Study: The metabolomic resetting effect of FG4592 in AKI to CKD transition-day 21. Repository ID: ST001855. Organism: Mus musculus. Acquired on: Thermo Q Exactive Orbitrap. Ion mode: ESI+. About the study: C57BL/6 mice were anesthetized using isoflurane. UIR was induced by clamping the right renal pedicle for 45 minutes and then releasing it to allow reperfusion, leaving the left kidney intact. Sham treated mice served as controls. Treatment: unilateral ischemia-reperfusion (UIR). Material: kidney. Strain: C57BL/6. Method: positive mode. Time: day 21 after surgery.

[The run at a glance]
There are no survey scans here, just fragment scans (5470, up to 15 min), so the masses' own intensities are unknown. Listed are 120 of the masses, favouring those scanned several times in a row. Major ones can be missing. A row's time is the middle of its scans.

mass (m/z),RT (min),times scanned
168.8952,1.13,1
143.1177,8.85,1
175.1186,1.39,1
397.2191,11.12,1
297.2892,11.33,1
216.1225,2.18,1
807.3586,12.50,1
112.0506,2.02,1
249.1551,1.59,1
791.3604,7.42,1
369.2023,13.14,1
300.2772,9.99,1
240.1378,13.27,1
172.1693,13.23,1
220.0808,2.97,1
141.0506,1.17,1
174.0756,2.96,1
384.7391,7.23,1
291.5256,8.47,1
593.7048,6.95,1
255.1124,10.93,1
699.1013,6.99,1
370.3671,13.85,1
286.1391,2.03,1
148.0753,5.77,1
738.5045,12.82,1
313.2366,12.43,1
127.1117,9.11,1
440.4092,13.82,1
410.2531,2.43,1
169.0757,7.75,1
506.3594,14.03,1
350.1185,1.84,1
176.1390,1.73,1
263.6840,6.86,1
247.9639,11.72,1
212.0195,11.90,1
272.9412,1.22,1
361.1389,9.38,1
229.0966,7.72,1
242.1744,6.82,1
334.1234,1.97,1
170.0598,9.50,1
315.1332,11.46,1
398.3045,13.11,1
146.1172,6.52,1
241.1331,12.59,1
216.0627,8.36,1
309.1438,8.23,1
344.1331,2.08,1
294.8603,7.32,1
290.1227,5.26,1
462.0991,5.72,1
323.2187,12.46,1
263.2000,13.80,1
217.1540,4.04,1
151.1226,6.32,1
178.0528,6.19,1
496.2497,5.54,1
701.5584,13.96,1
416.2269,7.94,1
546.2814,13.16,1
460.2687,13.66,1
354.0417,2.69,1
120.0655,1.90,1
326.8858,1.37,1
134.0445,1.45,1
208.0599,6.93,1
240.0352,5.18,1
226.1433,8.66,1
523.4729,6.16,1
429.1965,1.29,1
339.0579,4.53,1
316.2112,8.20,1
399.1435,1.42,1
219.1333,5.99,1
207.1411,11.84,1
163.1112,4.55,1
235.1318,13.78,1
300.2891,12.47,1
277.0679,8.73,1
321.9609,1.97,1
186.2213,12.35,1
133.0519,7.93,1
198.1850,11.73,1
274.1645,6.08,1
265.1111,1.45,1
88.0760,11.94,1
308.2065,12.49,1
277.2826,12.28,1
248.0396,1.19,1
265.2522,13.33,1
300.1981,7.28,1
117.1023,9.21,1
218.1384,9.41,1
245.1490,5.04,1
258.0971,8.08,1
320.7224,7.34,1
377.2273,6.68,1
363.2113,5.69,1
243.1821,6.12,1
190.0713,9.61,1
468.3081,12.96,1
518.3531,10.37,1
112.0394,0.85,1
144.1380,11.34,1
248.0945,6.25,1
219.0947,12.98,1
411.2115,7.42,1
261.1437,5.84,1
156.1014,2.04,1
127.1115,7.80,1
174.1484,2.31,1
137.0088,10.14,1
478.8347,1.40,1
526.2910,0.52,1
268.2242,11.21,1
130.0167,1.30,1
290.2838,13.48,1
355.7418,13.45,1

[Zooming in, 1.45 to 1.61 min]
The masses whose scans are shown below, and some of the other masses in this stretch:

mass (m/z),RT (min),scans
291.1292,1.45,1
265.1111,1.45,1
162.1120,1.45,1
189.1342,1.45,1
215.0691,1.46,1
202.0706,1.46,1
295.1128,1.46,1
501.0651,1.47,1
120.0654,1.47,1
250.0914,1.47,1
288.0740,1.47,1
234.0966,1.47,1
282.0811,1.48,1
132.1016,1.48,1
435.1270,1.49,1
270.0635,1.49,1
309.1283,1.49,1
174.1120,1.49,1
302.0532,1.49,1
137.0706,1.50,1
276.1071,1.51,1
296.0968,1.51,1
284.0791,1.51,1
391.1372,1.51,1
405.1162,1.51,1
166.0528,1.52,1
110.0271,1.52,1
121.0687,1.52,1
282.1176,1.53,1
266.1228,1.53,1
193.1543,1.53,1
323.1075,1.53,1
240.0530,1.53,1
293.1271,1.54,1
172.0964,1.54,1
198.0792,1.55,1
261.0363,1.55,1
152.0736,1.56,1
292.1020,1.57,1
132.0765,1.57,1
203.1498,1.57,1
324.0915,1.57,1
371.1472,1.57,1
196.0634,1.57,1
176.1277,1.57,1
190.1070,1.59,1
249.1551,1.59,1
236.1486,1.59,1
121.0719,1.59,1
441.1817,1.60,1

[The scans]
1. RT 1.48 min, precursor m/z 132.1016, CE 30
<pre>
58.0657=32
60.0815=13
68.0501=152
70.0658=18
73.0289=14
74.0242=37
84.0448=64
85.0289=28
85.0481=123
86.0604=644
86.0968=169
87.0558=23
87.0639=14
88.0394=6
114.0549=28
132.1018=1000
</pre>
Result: Tentatively Leucine, CC(C)CC(N)C(=O)O or a related isomer (C6H13NO2, [M+H]+).
Annotated peaks: m/z 58.0657 C3H8N+; m/z 68.0501 C4H6N+; m/z 74.0242 C2H4NO2+; m/z 84.0448 C4H6NO+; m/z 86.0604 C4H8NO+; m/z 86.0968 C5H12N+; m/z 132.1018 precursor

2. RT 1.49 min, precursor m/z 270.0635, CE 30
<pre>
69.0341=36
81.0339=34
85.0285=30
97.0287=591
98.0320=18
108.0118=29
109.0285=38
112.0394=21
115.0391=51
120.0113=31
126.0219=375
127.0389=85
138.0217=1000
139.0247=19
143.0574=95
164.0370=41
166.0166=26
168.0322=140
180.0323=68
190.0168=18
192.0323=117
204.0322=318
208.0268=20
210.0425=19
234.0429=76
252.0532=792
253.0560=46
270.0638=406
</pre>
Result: The ion is C8H16NO7S+. Class: Organic sulfonic acids and derivatives.
Annotated peaks: m/z 97.0287 C5H5O2+; m/z 115.0391 C5H7O3+; m/z 126.0219 C2H8NO3S+; m/z 127.0389 C6H7O3+; m/z 138.0217 C3H8NO3S+; m/z 164.0370 C5H10NO3S+; m/z 168.0322 C4H10NO4S+; m/z 180.0323 C5H10NO4S+; m/z 192.0323 C6H10NO4S+; m/z 204.0322 C7H10NO4S+; m/z 234.0429 C8H12NO5S+; m/z 252.0532 C8H14NO6S+; m/z 270.0638 precursor

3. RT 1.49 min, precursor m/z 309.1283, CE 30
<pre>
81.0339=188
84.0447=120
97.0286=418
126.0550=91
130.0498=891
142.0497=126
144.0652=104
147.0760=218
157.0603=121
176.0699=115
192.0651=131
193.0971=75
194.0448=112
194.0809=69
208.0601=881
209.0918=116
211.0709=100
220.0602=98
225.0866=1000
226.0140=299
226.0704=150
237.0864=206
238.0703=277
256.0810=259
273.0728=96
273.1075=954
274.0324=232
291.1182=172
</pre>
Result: Likely formula C11H20N2O8 ([M+H]+, ion C11H21N2O8+). Class: Carboxylic acids and derivatives.
Annotated peaks: m/z 81.0339 C5H5O+; m/z 84.0447 C4H6NO+; m/z 97.0286 C5H5O2+; m/z 126.0550 C6H8NO2+; m/z 130.0498 C5H8NO3+; m/z 142.0497 C6H8NO3+; m/z 144.0652 C6H10NO3+; m/z 147.0760 C5H11N2O3+; m/z 157.0603 C6H9N2O3+; m/z 176.0699 C10H10NO2+; m/z 192.0651 C10H10NO3+; m/z 193.0971 C10H13N2O2+; m/z 194.0448 C9H8NO4+; m/z 194.0809 C10H12NO3+; m/z 208.0601 C10H10NO4+; m/z 209.0918 C10H13N2O3+; m/z 211.0709 C9H11N2O4+; m/z 220.0602 C11H10NO4+; m/z 225.0866 C10H13N2O4+; m/z 226.0704 C10H12NO5+; m/z 237.0864 C11H13N2O4+; m/z 238.0703 C11H12NO5+; m/z 256.0810 C11H14NO6+; m/z 273.1075 C11H17N2O6+; m/z 291.1182 C11H19N2O7+
Chance of each structure for C11H20N2O8 [M+H]+: NC(=O)CCC(NCC(=O)C(O)C(O)C(O)CO)C(=O)O, p=0.45; NC(=O)CCC(NC(C=O)C(O)C(O)C(O)CO)C(=O)O (in silico), p=0.03; none of these, p=0.52

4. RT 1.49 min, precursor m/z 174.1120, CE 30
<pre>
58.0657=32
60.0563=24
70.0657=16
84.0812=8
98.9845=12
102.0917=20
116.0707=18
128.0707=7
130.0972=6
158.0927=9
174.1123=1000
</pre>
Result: The ion is C8H16NO3+.
Annotated peaks: m/z 58.0657 C3H8N+; m/z 70.0657 C4H8N+; m/z 84.0812 C5H10N+; m/z 102.0917 C5H12NO+; m/z 116.0707 C5H10NO2+; m/z 128.0707 C6H10NO2+; m/z 174.1123 precursor

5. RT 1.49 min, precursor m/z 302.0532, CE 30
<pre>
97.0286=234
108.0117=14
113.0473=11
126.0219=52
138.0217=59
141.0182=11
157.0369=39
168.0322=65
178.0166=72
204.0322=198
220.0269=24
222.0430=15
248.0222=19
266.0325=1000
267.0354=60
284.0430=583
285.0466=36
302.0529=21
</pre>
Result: Likely formula C8H15NO9S ([M+H]+, ion C8H16NO9S+).
Annotated peaks: m/z 97.0286 C5H5O2+; m/z 126.0219 C2H8NO3S+; m/z 138.0217 C3H8NO3S+; m/z 168.0322 C4H10NO4S+; m/z 178.0166 C5H8NO4S+; m/z 204.0322 C7H10NO4S+; m/z 266.0325 C8H12NO7S+; m/z 284.0430 C8H14NO8S+; m/z 302.0529 precursor
Chance of each structure for C8H15NO9S [M+H]+: O=C(NCCS(=O)(=O)O)C1OC(O)C(O)C(O)C1O (in silico), p=0.11; none of these, p=0.89

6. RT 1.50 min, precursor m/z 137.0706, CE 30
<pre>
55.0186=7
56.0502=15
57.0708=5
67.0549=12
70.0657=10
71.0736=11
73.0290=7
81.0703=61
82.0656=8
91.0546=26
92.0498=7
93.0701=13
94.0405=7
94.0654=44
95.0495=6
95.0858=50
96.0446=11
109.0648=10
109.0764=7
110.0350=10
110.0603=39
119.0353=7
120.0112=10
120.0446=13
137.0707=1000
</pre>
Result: The ion is C7H9N2O+.
Annotated peaks: m/z 55.0186 C3H3O+; m/z 56.0502 C3H6N+; m/z 67.0549 C5H7+; m/z 70.0657 C4H8N+; m/z 81.0703 C6H9+; m/z 82.0656 C5H8N+; m/z 92.0498 C6H6N+; m/z 94.0405 C6H6O+•; m/z 94.0654 C6H8N+; m/z 95.0495 C6H7O+; m/z 96.0446 C5H6NO+; m/z 109.0764 C6H9N2+; m/z 110.0603 C6H8NO+; m/z 120.0446 C7H6NO+; m/z 137.0707 precursor

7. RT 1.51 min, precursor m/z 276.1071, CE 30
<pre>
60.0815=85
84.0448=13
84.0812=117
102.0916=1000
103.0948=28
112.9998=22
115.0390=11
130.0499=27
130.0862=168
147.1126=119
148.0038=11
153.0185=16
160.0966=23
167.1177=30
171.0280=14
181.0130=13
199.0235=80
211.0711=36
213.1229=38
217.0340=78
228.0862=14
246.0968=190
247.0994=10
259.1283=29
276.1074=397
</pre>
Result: The ion is best explained as C11H18NO7+.
Annotated peaks: m/z 60.0815 C3H10N+; m/z 84.0812 C5H10N+; m/z 102.0916 C5H12NO+; m/z 130.0862 C6H12NO2+; m/z 199.0235 C8H7O6+; m/z 217.0340 C8H9O7+; m/z 246.0968 C10H16NO6+; m/z 276.1074 precursor

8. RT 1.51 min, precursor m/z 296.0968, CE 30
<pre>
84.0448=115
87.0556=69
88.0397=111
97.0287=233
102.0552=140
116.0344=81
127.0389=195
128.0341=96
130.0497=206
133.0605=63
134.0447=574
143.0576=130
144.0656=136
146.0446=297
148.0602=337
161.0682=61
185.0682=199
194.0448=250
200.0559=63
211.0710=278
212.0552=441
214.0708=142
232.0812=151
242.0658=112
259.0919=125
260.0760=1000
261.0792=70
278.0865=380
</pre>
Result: Likely formula C10H17NO9 ([M+H]+, ion C10H18NO9+).
Annotated peaks: m/z 84.0448 C4H6NO+; m/z 88.0397 C3H6NO2+; m/z 97.0287 C5H5O2+; m/z 102.0552 C4H8NO2+; m/z 116.0344 C4H6NO3+; m/z 127.0389 C6H7O3+; m/z 128.0341 C5H6NO3+; m/z 130.0497 C5H8NO3+; m/z 134.0447 C4H8NO4+; m/z 144.0656 C6H10NO3+; m/z 146.0446 C5H8NO4+; m/z 148.0602 C5H10NO4+; m/z 185.0682 C8H11NO4+•; m/z 194.0448 C9H8NO4+; m/z 200.0559 C8H10NO5+; m/z 212.0552 C9H10NO5+; m/z 214.0708 C9H12NO5+; m/z 232.0812 C9H14NO6+; m/z 242.0658 C10H12NO6+; m/z 260.0760 C10H14NO7+; m/z 278.0865 C10H16NO8+

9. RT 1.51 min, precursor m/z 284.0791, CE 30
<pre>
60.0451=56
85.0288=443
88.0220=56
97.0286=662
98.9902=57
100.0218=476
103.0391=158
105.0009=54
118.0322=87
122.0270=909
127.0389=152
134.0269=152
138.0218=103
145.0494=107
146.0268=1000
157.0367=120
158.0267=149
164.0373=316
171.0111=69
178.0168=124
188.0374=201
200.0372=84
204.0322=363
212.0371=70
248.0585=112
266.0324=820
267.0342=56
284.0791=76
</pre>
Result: Likely formula C9H17NO7S ([M+H]+, ion C9H18NO7S+).
Annotated peaks: m/z 60.0451 C2H6NO+; m/z 85.0288 C4H5O2+; m/z 88.0220 C3H6NS+; m/z 97.0286 C5H5O2+; m/z 98.9902 C4H3OS+; m/z 100.0218 C4H6NS+; m/z 103.0391 C4H7O3+; m/z 105.0009 C3H5O2S+; m/z 118.0322 C4H8NOS+; m/z 122.0270 C3H8NO2S+; m/z 127.0389 C6H7O3+; m/z 134.0269 C4H8NO2S+; m/z 138.0218 C3H8NO3S+; m/z 145.0494 C6H9O4+; m/z 146.0268 C5H8NO2S+; m/z 157.0367 C6H7NO4+•; m/z 158.0267 C6H8NO2S+; m/z 164.0373 C5H10NO3S+; m/z 171.0111 C7H7O3S+; m/z 178.0168 C5H8NO4S+; m/z 188.0374 C7H10NO3S+; m/z 200.0372 C8H10NO3S+; m/z 204.0322 C7H10NO4S+; m/z 212.0371 C9H10NO3S+; m/z 248.0585 C9H14NO5S+; m/z 284.0791 precursor

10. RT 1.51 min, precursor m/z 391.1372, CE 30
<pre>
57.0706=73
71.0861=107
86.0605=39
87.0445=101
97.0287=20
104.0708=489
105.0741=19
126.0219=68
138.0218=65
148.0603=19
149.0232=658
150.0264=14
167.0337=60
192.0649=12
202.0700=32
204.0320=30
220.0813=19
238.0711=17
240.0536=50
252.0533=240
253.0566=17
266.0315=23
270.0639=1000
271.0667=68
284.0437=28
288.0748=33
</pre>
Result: Ion formula probably C20H23O8+. This spectrum alone may not be enough to confirm it. Much of the strong signal is not assigned to this ion.

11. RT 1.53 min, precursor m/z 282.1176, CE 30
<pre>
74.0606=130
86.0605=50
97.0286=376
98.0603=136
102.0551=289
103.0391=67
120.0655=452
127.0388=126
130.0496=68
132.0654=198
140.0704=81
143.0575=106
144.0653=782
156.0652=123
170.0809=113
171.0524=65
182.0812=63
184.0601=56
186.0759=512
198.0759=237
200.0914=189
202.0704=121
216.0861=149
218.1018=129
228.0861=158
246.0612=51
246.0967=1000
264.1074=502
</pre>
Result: Likely formula C10H19NO8 ([M+H]+, ion C10H20NO8+).
Annotated peaks: m/z 74.0606 C3H8NO+; m/z 86.0605 C4H8NO+; m/z 97.0286 C5H5O2+; m/z 98.0603 C5H8NO+; m/z 102.0551 C4H8NO2+; m/z 103.0391 C4H7O3+; m/z 120.0655 C4H10NO3+; m/z 127.0388 C6H7O3+; m/z 130.0496 C5H8NO3+; m/z 132.0654 C5H10NO3+; m/z 140.0704 C7H10NO2+; m/z 144.0653 C6H10NO3+; m/z 156.0652 C7H10NO3+; m/z 170.0809 C8H12NO3+; m/z 182.0812 C9H12NO3+; m/z 184.0601 C8H10NO4+; m/z 186.0759 C8H12NO4+; m/z 198.0759 C9H12NO4+; m/z 200.0914 C9H14NO4+; m/z 202.0704 C8H12NO5+; m/z 216.0861 C9H14NO5+; m/z 218.1018 C9H16NO5+; m/z 228.0861 C10H14NO5+; m/z 246.0967 C10H16NO6+; m/z 264.1074 C10H18NO7+
Chance of each structure for C10H19NO8 [M+H]+: CC(O)C(NCC1(O)OCC(O)C(O)C1O)C(=O)O, p=0.09; CC(O)C(NCC(=O)C(O)C(O)C(O)CO)C(=O)O, p=0.06; CC(O)C(NC(C=O)C(O)C(O)C(O)CO)C(=O)O (in silico), p=0.06; N-(1-Deoxy-1-fructosyl)threonine, CC(O)C(NCC1(O)OC(CO)C(O)C1O)C(=O)O, p=0.04; none of these, p=0.75

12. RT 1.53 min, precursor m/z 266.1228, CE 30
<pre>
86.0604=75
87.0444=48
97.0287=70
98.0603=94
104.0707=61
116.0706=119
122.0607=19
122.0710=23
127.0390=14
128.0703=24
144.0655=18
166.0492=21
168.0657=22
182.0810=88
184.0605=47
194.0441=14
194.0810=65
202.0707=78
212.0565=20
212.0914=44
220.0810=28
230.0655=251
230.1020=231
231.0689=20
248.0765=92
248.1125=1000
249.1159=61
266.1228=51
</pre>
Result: Likely formula C10H19NO7 ([M+H]+, ion C10H20NO7+).
Annotated peaks: m/z 86.0604 C4H8NO+; m/z 87.0444 C4H7O2+; m/z 97.0287 C5H5O2+; m/z 98.0603 C5H8NO+; m/z 104.0707 C4H10NO2+; m/z 116.0706 C5H10NO2+; m/z 182.0810 C9H12NO3+; m/z 184.0605 C8H10NO4+; m/z 194.0810 C10H12NO3+; m/z 202.0707 C8H12NO5+; m/z 212.0914 C10H14NO4+; m/z 230.1020 C10H16NO5+; m/z 248.1125 C10H18NO6+; m/z 266.1228 precursor
Chance of each structure for C10H19NO7 [M+H]+: 1-[(3-carboxypropyl)amino]-1-deoxy-fructofuranose, O=C(O)CCCNCC1(O)OC(CO)C(O)C1O, p=0.30; O=C(O)CCCNCC1(O)OCC(O)C(O)C1O, p=0.09; O=C(O)CCCNC1C(O)OC(CO)C(O)C1O, p=0.06; O=C(O)CCCNCC(=O)C(O)C(O)C(O)CO, p=0.04; O=C(O)CCCNCC1OC(O)(CO)C(O)C1O, p=0.03; none of these, p=0.48

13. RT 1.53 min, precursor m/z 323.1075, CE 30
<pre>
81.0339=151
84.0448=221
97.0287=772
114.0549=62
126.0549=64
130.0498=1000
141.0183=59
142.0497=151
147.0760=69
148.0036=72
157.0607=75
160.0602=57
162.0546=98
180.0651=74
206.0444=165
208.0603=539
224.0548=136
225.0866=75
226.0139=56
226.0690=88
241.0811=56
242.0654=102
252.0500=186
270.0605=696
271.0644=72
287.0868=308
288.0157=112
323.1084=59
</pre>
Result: Likely formula C11H18N2O9 ([M+H]+, ion C11H19N2O9+).
Annotated peaks: m/z 81.0339 C5H5O+; m/z 84.0448 C4H6NO+; m/z 97.0287 C5H5O2+; m/z 114.0549 C5H8NO2+; m/z 126.0549 C6H8NO2+; m/z 130.0498 C5H8NO3+; m/z 141.0183 C6H5O4+; m/z 142.0497 C6H8NO3+; m/z 147.0760 C5H11N2O3+; m/z 157.0607 C6H9N2O3+; m/z 160.0602 C6H10NO4+; m/z 162.0546 C9H8NO2+; m/z 180.0651 C9H10NO3+; m/z 206.0444 C10H8NO4+; m/z 208.0603 C10H10NO4+; m/z 224.0548 C10H10NO5+; m/z 225.0866 C10H13N2O4+; m/z 242.0654 C10H12NO6+; m/z 252.0500 C11H10NO6+; m/z 270.0605 C11H12NO7+; m/z 287.0868 C11H15N2O7+; m/z 323.1084 precursor

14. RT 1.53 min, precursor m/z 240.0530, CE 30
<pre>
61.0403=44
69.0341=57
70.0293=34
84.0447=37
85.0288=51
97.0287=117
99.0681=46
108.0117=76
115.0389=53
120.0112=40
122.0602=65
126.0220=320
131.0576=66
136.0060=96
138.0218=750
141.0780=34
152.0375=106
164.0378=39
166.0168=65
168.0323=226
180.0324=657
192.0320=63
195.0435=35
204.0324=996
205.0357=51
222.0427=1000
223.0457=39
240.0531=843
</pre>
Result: The ion is C7H14NO6S+.
Annotated peaks: m/z 69.0341 C4H5O+; m/z 85.0288 C4H5O2+; m/z 97.0287 C5H5O2+; m/z 108.0117 C2H6NO2S+; m/z 115.0389 C5H7O3+; m/z 120.0112 C3H6NO2S+; m/z 122.0602 C7H8NO+; m/z 126.0220 C2H8NO3S+; m/z 136.0060 C3H6NO3S+; m/z 138.0218 C3H8NO3S+; m/z 152.0375 C4H10NO3S+; m/z 166.0168 C4H8NO4S+; m/z 168.0323 C4H10NO4S+; m/z 180.0324 C5H10NO4S+; m/z 192.0320 C6H10NO4S+; m/z 204.0324 C7H10NO4S+; m/z 222.0427 C7H12NO5S+; m/z 240.0531 precursor
Chance of each structure for C7H15NO7S [M+H-H2O]+: O=CC(O)C(O)C(O)CNCCS(=O)(=O)O (in silico), p=0.22; none of these, p=0.78

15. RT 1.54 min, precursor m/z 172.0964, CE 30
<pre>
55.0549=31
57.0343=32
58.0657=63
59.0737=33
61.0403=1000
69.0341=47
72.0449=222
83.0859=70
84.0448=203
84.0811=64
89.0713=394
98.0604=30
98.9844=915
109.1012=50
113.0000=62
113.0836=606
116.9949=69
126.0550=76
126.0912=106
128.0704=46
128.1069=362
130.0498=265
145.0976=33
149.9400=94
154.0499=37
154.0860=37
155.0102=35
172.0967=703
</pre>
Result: The ion is C8H14NO3+.

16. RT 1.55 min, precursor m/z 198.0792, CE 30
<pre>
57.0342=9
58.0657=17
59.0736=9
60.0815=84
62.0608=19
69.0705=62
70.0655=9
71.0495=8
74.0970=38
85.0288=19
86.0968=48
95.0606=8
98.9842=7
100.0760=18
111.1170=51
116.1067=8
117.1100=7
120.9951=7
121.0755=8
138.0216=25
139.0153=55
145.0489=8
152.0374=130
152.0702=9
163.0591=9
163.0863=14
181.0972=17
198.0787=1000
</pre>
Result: Precursor ion composition C6H16NO4S+; no structure assigned.
Annotated peaks: m/z 57.0342 C3H5O+; m/z 58.0657 C3H8N+; m/z 60.0815 C3H10N+; m/z 62.0608 C2H8NO+; m/z 69.0705 C5H9+; m/z 70.0655 C4H8N+; m/z 71.0495 C4H7O+; m/z 74.0970 C4H12N+; m/z 85.0288 C4H5O2+; m/z 86.0968 C5H12N+; m/z 100.0760 C5H10NO+; m/z 116.1067 C6H14NO+; m/z 120.9951 C3H5O3S+; m/z 138.0216 C3H8NO3S+; m/z 152.0374 C4H10NO3S+; m/z 198.0787 precursor

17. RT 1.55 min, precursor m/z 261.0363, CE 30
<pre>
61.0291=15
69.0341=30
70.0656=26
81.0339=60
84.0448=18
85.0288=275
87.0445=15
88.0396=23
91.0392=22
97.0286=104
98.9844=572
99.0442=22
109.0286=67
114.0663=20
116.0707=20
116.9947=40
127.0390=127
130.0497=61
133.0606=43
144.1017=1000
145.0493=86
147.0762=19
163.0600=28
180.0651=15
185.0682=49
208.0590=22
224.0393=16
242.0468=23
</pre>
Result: The ion is C6H14O9P+. The spectrum may be mixed.
Annotated peaks: m/z 81.0339 C5H5O+; m/z 85.0288 C4H5O2+; m/z 97.0286 C5H5O2+; m/z 98.9844 H4O4P+; m/z 109.0286 C6H5O2+; m/z 127.0390 C6H7O3+
Chance of each structure for C6H13O9P [M+H]+: fructose 1-phosphate, O=C(COP(=O)(O)O)C(O)C(O)C(O)CO, p=0.12; Glucose 6-phosphate, O=CC(O)C(O)C(O)C(O)COP(=O)(O)O, p=0.06; none of these, p=0.82

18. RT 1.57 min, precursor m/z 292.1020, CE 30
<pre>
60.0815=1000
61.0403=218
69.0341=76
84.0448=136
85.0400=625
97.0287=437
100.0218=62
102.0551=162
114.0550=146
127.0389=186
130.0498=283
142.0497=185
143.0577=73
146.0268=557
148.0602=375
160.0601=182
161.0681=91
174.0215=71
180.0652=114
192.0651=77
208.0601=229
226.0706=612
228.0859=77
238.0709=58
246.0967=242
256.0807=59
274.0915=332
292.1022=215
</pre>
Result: The ion is C11H18NO8+.
Annotated peaks: m/z 60.0815 C3H10N+; m/z 69.0341 C4H5O+; m/z 84.0448 C4H6NO+; m/z 97.0287 C5H5O2+; m/z 102.0551 C4H8NO2+; m/z 114.0550 C5H8NO2+; m/z 127.0389 C6H7O3+; m/z 130.0498 C5H8NO3+; m/z 142.0497 C6H8NO3+; m/z 148.0602 C5H10NO4+; m/z 160.0601 C6H10NO4+; m/z 180.0652 C9H10NO3+; m/z 192.0651 C10H10NO3+; m/z 208.0601 C10H10NO4+; m/z 226.0706 C10H12NO5+; m/z 238.0709 C11H12NO5+; m/z 246.0967 C10H16NO6+; m/z 274.0915 C11H16NO7+; m/z 292.1022 precursor

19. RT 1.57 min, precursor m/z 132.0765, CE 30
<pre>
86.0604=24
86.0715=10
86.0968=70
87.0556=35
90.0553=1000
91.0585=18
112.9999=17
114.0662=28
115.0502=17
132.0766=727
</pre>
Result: The ion is C4H10N3O2+.
Annotated peaks: m/z 90.0553 C3H8NO2+; m/z 132.0766 precursor

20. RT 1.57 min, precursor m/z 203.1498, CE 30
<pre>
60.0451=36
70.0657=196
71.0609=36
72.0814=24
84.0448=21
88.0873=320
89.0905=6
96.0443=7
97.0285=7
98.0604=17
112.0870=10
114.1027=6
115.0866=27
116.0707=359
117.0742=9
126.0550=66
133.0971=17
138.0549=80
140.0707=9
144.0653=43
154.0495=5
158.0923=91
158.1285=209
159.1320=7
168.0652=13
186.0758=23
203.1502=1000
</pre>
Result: The ion is C8H19N4O2+. Class: Carboxylic acids and derivatives.
Annotated peaks: m/z 60.0451 C2H6NO+; m/z 70.0657 C4H8N+; m/z 71.0609 C3H7N2+; m/z 72.0814 C4H10N+; m/z 84.0448 C4H6NO+; m/z 88.0873 C3H10N3+; m/z 98.0604 C5H8NO+; m/z 115.0866 C5H11N2O+; m/z 116.0707 C5H10NO2+; m/z 133.0971 C5H13N2O2+; m/z 158.0923 C6H12N3O2+; m/z 158.1285 C7H16N3O+; m/z 203.1502 precursor

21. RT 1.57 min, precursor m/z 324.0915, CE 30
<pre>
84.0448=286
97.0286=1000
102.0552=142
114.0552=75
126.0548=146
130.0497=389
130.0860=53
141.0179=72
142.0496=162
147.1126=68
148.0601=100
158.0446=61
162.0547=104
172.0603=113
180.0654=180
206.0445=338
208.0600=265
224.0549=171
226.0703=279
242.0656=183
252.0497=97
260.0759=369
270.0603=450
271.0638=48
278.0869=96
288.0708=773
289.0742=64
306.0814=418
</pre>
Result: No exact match. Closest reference: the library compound, O=CC(NC(CCC(=O)O)C(=O)O)C(O)C(O)C(O)CO ([M+H]+ 310.1133), shifted by +13.9793 (+O -H2). So [M+H]+ of C11H17NO10. The link is tentative.
Annotated peaks: m/z 84.0448 C4H6NO+; m/z 97.0286 C5H5O2+; m/z 102.0552 C4H8NO2+; m/z 114.0552 C5H8NO2+; m/z 126.0548 C6H8NO2+; m/z 130.0497 C5H8NO3+; m/z 141.0179 C6H5O4+; m/z 142.0496 C6H8NO3+; m/z 148.0601 C5H10NO4+; m/z 158.0446 C6H8NO4+; m/z 172.0603 C7H10NO4+; m/z 180.0654 C9H10NO3+; m/z 206.0445 C10H8NO4+; m/z 208.0600 C10H10NO4+; m/z 224.0549 C10H10NO5+; m/z 226.0703 C10H12NO5+; m/z 242.0656 C10H12NO6+; m/z 252.0497 C11H10NO6+; m/z 260.0759 C10H14NO7+; m/z 270.0603 C11H12NO7+; m/z 278.0869 C10H16NO8+; m/z 288.0708 C11H14NO8+; m/z 306.0814 C11H16NO9+

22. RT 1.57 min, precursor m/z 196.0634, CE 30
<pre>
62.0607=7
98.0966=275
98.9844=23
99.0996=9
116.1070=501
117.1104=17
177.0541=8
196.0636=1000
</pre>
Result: Likely formula C6H13NO4S ([M+H]+, ion C6H14NO4S+).
Annotated peaks: m/z 98.0966 C6H12N+; m/z 116.1070 C6H14NO+; m/z 196.0636 precursor

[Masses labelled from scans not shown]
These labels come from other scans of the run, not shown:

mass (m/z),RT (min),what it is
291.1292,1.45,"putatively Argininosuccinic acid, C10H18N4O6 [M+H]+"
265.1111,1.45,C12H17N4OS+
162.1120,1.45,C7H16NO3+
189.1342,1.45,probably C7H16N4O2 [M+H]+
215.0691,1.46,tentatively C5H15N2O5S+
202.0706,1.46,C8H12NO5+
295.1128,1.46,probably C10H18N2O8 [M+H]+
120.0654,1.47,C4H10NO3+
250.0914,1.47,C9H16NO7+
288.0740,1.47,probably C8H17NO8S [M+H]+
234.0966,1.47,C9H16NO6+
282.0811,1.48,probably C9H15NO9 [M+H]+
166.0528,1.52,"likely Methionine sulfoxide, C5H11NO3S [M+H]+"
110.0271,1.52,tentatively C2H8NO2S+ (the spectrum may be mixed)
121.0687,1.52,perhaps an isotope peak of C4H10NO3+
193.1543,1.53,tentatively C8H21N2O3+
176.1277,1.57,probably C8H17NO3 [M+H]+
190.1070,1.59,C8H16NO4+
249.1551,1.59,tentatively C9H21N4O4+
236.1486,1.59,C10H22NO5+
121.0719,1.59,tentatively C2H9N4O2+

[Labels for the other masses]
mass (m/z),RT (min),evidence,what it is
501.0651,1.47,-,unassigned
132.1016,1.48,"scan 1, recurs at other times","tentatively Leucine or an isomer, C6H13NO2 [M+H]+ (perhaps background, or a peak's tail)"
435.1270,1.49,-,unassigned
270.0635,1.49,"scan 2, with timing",probably [M+H-H2O]+ of the molecule that gives 288.0740 (C8H17NO8S)
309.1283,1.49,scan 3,probably C11H20N2O8 [M+H]+
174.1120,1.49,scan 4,C8H16NO3+
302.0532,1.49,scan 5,probably C8H15NO9S [M+H]+
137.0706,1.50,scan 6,C7H9N2O+
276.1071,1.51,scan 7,C11H18NO7+
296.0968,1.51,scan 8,probably C10H17NO9 [M+H]+
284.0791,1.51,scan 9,probably C9H17NO7S [M+H]+
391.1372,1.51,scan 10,tentatively C20H23O8+ (the spectrum may be mixed)
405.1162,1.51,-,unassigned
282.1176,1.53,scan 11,probably C10H19NO8 [M+H]+
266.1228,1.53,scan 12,probably C10H19NO7 [M+H]+
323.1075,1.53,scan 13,probably C11H18N2O9 [M+H]+
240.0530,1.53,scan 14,C7H14NO6S+
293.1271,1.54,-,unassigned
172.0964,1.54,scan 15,probably C8H14NO3+
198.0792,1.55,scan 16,C6H16NO4S+
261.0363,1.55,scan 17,C6H14O9P+ (the spectrum may be mixed)
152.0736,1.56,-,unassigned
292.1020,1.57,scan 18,C11H18NO8+
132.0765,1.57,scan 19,C4H10N3O2+
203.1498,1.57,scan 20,C8H19N4O2+
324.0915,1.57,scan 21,probably C11H17NO10 [M+H]+
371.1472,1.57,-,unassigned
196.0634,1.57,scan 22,probably C6H13NO4S [M+H]+
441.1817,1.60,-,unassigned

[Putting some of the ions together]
- At 1.47 min, 2 masses probably come from one molecule, C8H17NO8S: 288.0740 [M+H]+ and 270.0635 [M+H-H2O]+.